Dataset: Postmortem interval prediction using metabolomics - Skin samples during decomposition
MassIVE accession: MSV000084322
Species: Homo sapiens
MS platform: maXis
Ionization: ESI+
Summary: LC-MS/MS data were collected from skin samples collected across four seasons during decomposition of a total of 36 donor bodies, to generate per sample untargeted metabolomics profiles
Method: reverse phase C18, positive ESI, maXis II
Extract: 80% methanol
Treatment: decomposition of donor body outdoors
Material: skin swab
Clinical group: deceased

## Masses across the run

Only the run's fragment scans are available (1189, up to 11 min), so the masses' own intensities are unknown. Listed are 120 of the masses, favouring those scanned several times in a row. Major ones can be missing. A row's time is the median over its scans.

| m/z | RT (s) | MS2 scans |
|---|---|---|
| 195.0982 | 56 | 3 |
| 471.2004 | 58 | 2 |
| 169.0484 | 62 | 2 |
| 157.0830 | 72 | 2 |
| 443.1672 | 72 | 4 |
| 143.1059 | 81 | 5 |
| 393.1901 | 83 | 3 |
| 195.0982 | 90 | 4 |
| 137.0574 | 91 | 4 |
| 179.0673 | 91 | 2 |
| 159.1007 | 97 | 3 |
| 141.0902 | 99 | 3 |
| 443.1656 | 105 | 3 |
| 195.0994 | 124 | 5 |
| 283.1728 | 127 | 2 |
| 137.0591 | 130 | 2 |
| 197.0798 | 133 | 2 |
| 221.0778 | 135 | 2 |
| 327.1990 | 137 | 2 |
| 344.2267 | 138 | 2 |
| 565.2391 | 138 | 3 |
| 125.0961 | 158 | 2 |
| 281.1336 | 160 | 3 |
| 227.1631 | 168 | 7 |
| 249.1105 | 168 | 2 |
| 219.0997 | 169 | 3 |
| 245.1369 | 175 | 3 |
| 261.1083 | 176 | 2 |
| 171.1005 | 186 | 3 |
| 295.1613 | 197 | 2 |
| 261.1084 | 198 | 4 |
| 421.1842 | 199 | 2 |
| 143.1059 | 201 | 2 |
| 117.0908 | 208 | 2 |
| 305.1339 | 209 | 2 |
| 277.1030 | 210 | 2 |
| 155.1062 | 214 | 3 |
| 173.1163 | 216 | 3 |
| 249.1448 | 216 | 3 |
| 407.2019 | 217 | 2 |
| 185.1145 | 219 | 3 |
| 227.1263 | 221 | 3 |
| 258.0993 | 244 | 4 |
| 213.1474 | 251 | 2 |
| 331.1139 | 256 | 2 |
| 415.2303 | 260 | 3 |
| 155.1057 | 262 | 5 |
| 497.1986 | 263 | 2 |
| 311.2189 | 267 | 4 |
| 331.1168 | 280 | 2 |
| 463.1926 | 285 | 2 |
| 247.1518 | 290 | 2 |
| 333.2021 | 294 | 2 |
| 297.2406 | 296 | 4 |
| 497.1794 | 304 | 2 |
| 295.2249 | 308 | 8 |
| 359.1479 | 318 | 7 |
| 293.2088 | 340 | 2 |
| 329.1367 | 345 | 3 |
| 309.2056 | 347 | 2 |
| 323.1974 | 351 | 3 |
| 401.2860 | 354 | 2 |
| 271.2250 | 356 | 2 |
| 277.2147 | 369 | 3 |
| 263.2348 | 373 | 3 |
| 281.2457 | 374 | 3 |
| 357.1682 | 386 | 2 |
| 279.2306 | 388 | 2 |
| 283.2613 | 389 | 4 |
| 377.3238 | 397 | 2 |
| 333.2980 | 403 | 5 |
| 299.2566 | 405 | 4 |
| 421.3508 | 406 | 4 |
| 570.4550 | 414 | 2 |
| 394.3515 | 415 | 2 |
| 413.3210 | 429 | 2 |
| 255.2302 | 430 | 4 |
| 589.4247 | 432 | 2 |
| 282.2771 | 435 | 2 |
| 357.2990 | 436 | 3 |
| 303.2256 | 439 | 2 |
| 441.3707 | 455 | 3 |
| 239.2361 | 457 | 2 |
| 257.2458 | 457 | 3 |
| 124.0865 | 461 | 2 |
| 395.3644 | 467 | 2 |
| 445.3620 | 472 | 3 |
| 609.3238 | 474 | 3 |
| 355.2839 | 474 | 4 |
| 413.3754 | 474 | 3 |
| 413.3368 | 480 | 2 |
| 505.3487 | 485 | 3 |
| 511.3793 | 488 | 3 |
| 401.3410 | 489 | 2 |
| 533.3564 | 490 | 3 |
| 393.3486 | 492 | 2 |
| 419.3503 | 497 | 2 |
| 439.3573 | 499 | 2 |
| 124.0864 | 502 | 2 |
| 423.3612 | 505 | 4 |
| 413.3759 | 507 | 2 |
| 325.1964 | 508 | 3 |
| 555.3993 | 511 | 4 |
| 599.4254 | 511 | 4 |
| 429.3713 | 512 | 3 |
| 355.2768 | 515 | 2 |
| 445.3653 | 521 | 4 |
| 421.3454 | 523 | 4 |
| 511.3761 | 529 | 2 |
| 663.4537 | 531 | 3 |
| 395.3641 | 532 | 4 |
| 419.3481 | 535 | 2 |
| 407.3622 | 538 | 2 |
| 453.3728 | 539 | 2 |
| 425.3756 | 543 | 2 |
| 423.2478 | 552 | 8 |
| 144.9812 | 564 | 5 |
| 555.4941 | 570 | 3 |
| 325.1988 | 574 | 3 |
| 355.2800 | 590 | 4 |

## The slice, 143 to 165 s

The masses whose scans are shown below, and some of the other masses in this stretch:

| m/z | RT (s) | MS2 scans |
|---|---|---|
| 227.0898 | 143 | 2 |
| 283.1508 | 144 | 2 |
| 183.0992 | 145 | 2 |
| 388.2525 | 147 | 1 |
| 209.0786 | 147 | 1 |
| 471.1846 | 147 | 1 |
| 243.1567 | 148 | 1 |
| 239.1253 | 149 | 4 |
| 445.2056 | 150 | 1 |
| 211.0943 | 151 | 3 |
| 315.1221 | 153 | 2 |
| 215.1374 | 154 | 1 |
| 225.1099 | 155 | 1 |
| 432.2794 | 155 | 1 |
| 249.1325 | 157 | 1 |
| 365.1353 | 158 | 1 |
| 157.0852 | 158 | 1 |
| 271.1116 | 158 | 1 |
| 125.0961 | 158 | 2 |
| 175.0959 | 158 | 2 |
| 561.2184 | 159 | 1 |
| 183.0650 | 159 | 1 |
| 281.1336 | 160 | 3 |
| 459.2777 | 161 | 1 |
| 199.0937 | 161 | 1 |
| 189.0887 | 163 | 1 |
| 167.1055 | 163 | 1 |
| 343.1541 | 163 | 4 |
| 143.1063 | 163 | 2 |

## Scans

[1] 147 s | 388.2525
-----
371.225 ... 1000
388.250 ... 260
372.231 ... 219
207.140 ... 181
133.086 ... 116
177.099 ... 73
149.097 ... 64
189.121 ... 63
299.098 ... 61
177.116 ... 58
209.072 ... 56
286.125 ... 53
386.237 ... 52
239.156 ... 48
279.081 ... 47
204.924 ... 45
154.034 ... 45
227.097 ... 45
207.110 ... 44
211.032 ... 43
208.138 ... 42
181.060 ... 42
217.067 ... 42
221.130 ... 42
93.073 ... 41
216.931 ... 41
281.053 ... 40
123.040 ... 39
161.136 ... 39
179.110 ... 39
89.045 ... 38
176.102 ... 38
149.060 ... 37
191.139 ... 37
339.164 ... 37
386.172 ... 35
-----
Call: [M+NH4]+ of C16H34O9, probably Octaethylene glycol, OCCOCCOCCOCCOCCOCCOCCOCCO. This scan alone may not settle the call. Estimated probability 0.82.
Chance of each structure for C16H34O9 [M+NH4]+:
  0.82 Octaethylene glycol, OCCOCCOCCOCCOCCOCCOCCOCCO
  0.18 something else
Peaks:
  388.250 C16H38NO9+ (precursor)
  371.225 C16H35O9+ (NH3 lost)
  207.140 C13H19O2+
  154.034 C3H8NO6+
  149.097 C10H13O+
  133.086 C6H13O3+

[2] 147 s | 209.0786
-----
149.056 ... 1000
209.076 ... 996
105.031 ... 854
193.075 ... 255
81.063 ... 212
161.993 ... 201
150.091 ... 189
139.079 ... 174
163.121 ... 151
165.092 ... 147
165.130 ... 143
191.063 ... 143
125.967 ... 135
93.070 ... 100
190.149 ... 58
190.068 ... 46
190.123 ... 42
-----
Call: Tentative composition C9H14NaO4+. This scan alone may not settle the call. Estimated probability 0.70.
Peaks:
  209.076 C9H14NaO4+ (precursor)
  149.056 C7H10NaO2+ (C2H4O2 lost)
  105.031 C5H6NaO+ (C4H8O3 lost)
  93.070 C7H9+ (C2H5NaO4 lost)

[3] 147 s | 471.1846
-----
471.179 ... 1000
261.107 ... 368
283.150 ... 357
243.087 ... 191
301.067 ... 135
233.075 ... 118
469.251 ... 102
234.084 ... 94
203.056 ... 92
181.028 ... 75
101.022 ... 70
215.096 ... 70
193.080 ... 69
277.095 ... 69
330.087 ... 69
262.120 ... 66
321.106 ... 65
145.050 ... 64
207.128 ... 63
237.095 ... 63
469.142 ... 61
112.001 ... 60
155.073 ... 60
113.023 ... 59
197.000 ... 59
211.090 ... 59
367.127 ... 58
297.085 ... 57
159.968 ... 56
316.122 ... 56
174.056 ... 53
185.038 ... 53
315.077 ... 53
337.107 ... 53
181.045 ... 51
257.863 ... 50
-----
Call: Tentative composition C20H32NaO11+. The call may need more than this one scan.

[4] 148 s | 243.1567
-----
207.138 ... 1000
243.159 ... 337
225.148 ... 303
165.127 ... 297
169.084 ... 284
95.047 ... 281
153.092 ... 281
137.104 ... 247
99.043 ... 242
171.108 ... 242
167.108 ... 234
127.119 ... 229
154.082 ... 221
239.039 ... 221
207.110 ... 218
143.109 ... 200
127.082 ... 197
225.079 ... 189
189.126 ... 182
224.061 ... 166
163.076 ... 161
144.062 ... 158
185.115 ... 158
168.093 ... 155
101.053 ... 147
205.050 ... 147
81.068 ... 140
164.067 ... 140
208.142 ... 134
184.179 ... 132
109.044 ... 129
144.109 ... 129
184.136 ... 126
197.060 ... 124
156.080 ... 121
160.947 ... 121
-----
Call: Tentative composition C13H23O4+. This scan alone may not settle the call.

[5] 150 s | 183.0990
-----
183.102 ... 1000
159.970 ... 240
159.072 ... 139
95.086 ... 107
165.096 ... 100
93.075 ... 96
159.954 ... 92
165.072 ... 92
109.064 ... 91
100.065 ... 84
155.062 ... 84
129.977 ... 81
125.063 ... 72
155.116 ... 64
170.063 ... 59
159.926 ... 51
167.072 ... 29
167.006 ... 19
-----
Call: Tentative composition C10H15O3+. This scan alone may not settle the call.

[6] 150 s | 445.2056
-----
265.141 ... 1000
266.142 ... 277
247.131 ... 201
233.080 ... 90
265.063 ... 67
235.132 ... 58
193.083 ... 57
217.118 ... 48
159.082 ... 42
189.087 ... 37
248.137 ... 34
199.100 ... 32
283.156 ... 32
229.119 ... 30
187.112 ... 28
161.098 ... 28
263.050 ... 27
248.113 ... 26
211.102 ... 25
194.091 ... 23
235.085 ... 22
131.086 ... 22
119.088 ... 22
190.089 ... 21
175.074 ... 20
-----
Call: Ion C21H33O10+, likely [M+H]+ of C21H32O10; structure open. This scan alone may not settle the call. Estimated probability 0.87.
Chance of each structure for C21H32O10 [M+H]+:
  0.35 dihydrophaseic acid 4-O-glucoside, CC(C=CC1(O)C2(C)COC1(C)CC(OC1OC(CO)C(O)C(O)C1O)C2)=CC(=O)O
  0.65 something else
Peaks:
  265.141 C15H21O4+ (C6H12O6 lost)
  247.131 C15H19O3+ (C6H14O7 lost)
  235.132 C14H19O3+
  233.080 C13H13O4+
  159.082 C11H11O+

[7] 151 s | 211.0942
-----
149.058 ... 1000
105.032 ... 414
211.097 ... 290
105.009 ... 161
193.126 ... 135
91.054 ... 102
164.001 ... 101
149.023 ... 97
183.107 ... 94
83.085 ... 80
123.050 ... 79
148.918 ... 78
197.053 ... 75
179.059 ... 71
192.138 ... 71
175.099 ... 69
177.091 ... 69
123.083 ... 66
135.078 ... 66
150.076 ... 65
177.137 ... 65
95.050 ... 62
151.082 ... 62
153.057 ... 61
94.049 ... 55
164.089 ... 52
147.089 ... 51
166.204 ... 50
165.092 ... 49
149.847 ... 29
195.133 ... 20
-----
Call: Tentative composition C11H15O4+. This scan alone may not settle the call. Much of the strong signal is not assigned to this ion.

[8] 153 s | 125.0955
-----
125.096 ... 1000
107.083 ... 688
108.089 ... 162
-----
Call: Composition C8H13O+; not identified further. This scan alone may not settle the call.

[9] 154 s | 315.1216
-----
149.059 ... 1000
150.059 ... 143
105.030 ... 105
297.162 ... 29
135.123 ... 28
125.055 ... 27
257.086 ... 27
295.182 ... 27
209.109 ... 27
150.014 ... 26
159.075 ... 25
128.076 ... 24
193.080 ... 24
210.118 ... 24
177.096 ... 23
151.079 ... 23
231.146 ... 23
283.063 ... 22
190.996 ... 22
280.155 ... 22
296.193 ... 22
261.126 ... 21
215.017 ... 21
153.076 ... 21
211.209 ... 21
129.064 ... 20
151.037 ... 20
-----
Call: Tentatively Diethylene glycol dibenzoate, O=C(OCCOCCOC(=O)c1ccccc1)c1ccccc1 (C18H18O5, [M+H]+). This scan alone may not settle the call. Estimated probability 0.62.
Chance of each structure for C18H18O5 [M+H]+:
  0.62 Diethylene glycol dibenzoate, O=C(OCCOCCOC(=O)c1ccccc1)c1ccccc1
  0.38 something else
Peaks:
  149.059 C9H9O2+ (C9H10O3 lost)

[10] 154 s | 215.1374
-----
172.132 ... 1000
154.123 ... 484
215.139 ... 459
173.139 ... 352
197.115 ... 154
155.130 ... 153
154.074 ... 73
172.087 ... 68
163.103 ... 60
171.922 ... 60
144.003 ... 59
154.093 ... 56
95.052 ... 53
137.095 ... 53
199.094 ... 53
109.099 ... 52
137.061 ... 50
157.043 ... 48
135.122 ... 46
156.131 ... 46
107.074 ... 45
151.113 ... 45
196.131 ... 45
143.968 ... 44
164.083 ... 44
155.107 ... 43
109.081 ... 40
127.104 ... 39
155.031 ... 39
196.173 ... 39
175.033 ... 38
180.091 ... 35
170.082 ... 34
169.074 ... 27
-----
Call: Ion C10H19N2O3+, likely [M+H]+ of C10H18N2O3; structure open. This scan alone may not settle the call. Estimated probability 0.93.
Chance of each structure for C10H18N2O3 [M+H]+:
  0.35 Dethiobiotin, CC1NC(=O)NC1CCCCCC(=O)O
  0.14 2-[1-[(carbamoylamino)methyl]cyclohexyl]acetic acid, NC(=O)NCC1(CC(=O)O)CCCCC1
  0.51 something else
Peaks:
  215.139 C10H19N2O3+ (precursor)
  172.132 C9H18NO2+ (HNCO lost)
  155.107 C9H15O2+ (CH4N2O lost)
  154.123 C9H16NO+ (CH3NO2 lost)
  137.095 C9H13O+ (CH6N2O2 lost)
  137.061 C8H9O2+

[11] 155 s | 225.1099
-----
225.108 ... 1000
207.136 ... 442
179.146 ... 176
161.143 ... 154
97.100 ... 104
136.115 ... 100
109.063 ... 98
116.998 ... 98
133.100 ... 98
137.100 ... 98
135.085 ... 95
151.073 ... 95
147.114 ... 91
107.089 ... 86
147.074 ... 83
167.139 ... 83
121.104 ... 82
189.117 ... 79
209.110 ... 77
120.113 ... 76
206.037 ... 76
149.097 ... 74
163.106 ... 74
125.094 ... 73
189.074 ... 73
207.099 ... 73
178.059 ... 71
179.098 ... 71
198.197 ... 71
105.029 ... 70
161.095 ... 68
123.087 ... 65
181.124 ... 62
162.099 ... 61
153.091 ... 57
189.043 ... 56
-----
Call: Neutral losses: H2O to 207.099, CH2O2 + H2O to 161.095. Fragments with one fitting formula: 120.113 C4H14N3O+, 97.100 C7H13+.

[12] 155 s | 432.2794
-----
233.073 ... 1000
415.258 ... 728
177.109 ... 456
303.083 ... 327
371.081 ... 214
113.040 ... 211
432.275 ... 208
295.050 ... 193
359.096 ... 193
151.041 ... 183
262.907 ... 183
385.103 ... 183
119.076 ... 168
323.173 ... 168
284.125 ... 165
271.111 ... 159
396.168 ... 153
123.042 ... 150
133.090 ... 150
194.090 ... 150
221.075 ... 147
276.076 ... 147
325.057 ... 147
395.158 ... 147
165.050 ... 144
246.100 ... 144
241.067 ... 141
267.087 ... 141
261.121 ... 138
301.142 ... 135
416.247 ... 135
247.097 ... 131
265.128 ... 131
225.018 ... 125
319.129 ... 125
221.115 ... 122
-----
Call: Composition C18H42NO10+; not identified further. This scan alone may not settle the call. Much of the strong signal is not assigned to this ion.

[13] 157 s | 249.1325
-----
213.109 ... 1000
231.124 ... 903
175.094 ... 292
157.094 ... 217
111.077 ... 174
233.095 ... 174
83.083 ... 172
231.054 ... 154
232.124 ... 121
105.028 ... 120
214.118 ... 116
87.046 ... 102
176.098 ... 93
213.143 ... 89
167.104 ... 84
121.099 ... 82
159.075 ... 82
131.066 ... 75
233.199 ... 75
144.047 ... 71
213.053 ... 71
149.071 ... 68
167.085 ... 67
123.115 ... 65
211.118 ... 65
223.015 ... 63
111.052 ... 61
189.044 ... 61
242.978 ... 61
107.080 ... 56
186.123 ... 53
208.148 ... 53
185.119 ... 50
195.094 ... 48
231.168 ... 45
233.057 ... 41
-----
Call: Tentative composition C11H21O6+. This ion alone may not settle the call.

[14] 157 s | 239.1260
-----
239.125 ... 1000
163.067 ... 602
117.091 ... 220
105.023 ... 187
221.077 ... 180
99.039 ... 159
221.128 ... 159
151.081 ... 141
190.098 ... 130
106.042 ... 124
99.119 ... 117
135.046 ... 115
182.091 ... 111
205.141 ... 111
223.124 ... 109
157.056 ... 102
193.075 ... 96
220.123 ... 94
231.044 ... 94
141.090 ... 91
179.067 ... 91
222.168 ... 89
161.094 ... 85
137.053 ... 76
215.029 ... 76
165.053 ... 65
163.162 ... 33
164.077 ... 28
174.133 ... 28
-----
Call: Tentative composition C13H19O4+. This scan alone may not settle the call.

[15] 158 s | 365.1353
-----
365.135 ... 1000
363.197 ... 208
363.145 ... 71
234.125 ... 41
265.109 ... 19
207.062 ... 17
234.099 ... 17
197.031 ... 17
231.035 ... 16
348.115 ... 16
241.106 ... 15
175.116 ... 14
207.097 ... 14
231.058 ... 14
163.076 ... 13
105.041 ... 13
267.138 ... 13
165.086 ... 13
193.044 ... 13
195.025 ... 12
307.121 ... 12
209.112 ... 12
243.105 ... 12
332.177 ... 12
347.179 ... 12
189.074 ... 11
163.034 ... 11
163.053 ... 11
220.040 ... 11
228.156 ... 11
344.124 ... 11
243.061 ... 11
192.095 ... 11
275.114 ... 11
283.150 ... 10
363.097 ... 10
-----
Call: Composition C20H22NaO5+; not identified further. This ion alone may not settle the call.

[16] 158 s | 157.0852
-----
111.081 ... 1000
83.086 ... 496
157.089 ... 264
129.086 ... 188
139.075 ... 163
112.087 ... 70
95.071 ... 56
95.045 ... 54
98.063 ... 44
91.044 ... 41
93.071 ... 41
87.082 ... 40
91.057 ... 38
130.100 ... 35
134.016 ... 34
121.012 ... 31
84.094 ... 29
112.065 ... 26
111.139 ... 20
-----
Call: Ion C8H13O3+, likely [M+H]+ of C8H12O3; structure open. This scan alone may not settle the call. Estimated probability 0.71.
Peaks:
  139.075 C8H11O2+ (H2O lost)
  111.081 C7H11O+ (CH2O2 lost)
  93.071 C7H9+ (CH2O2 + H2O lost)
  83.086 C6H11+ (C2H2O3 lost)

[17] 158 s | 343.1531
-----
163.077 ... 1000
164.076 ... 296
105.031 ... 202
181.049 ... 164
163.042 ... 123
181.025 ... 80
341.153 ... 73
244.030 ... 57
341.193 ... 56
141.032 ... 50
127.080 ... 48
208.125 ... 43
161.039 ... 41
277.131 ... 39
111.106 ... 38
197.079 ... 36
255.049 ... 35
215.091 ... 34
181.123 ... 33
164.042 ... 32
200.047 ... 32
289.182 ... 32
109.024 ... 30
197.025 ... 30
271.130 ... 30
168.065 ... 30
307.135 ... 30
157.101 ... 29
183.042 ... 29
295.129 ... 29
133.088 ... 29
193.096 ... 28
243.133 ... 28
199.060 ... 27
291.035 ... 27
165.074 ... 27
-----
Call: Tentatively Di(propylene glycol) dibenzoate, CC(COCC(C)OC(=O)c1ccccc1)OC(=O)c1ccccc1 (C20H22O5, [M+H]+). Estimated probability 0.60.
Chance of each structure for C20H22O5 [M+H]+:
  0.60 Di(propylene glycol) dibenzoate, CC(COCC(C)OC(=O)c1ccccc1)OC(=O)c1ccccc1
  0.08 2-(2-benzoyloxypropoxy)propyl benzoate, CC(COC(=O)c1ccccc1)OCC(C)OC(=O)c1ccccc1
  0.05 3-(3-benzoyloxypropoxy)propyl benzoate, O=C(OCCCOCCCOC(=O)c1ccccc1)c1ccccc1
  0.27 something else
Peaks:
  181.049 C9H9O4+ (C11H14O lost)
  163.077 C10H11O2+ (C10H12O3 lost)

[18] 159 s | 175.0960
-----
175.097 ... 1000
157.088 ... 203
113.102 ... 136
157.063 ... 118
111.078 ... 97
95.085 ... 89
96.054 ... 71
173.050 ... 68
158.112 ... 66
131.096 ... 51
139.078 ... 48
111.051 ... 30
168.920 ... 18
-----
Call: Composition C8H15O4+; not identified further. This scan alone may not settle the call.

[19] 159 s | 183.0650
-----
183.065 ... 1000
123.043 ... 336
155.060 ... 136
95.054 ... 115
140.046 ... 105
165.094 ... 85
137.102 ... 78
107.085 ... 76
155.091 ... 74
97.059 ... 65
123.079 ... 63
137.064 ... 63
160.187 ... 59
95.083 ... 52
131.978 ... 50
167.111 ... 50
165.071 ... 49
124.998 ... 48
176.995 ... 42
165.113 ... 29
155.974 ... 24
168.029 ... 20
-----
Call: Ion C9H11O4+, likely [M+H]+ of C9H10O4; structure open.

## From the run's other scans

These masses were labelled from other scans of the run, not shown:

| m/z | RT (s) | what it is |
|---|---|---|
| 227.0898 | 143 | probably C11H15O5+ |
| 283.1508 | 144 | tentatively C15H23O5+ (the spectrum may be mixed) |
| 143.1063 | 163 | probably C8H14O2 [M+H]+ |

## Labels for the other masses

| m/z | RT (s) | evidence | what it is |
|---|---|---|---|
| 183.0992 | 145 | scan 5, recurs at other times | tentatively C10H15O3+ (perhaps background, or a peak's tail) |
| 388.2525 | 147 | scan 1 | likely Octaethylene glycol, C16H34O9 [M+NH4]+, usually a lab contaminant |
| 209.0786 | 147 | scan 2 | tentatively C9H14NaO4+ |
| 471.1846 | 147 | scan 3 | tentatively C20H32NaO11+ |
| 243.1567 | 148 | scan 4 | tentatively C13H23O4+ |
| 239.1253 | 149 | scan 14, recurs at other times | tentatively C13H19O4+ (perhaps background, or a peak's tail) |
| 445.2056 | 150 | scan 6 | probably C21H32O10 [M+H]+ |
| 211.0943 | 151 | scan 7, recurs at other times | tentatively C11H15O4+ (the spectrum may be mixed) (perhaps background, or a peak's tail) |
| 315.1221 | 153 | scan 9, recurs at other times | tentatively Diethylene glycol dibenzoate, C18H18O5 [M+H]+, usually a lab contaminant (perhaps background, or a peak's tail) |
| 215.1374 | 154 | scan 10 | probably C10H18N2O3 [M+H]+ |
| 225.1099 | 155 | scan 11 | unknown |
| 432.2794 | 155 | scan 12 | probably C18H42NO10+ (the spectrum may be mixed), in a PEG-type series, so probably a contaminant |
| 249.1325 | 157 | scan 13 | tentatively C11H21O6+ |
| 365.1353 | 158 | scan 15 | probably C20H22NaO5+ |
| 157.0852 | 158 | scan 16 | probably C8H12O3 [M+H]+ |
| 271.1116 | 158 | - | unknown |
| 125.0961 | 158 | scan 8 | probably C8H13O+ |
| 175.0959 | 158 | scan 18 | probably C8H15O4+ |
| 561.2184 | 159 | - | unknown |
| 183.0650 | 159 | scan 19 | probably C9H10O4 [M+H]+ |
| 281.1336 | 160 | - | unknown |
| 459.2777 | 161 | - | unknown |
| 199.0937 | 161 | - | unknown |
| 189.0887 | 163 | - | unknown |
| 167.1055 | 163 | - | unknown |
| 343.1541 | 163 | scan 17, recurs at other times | tentatively Di(propylene glycol) dibenzoate, C20H22O5 [M+H]+, usually a lab contaminant (perhaps background, or a peak's tail) |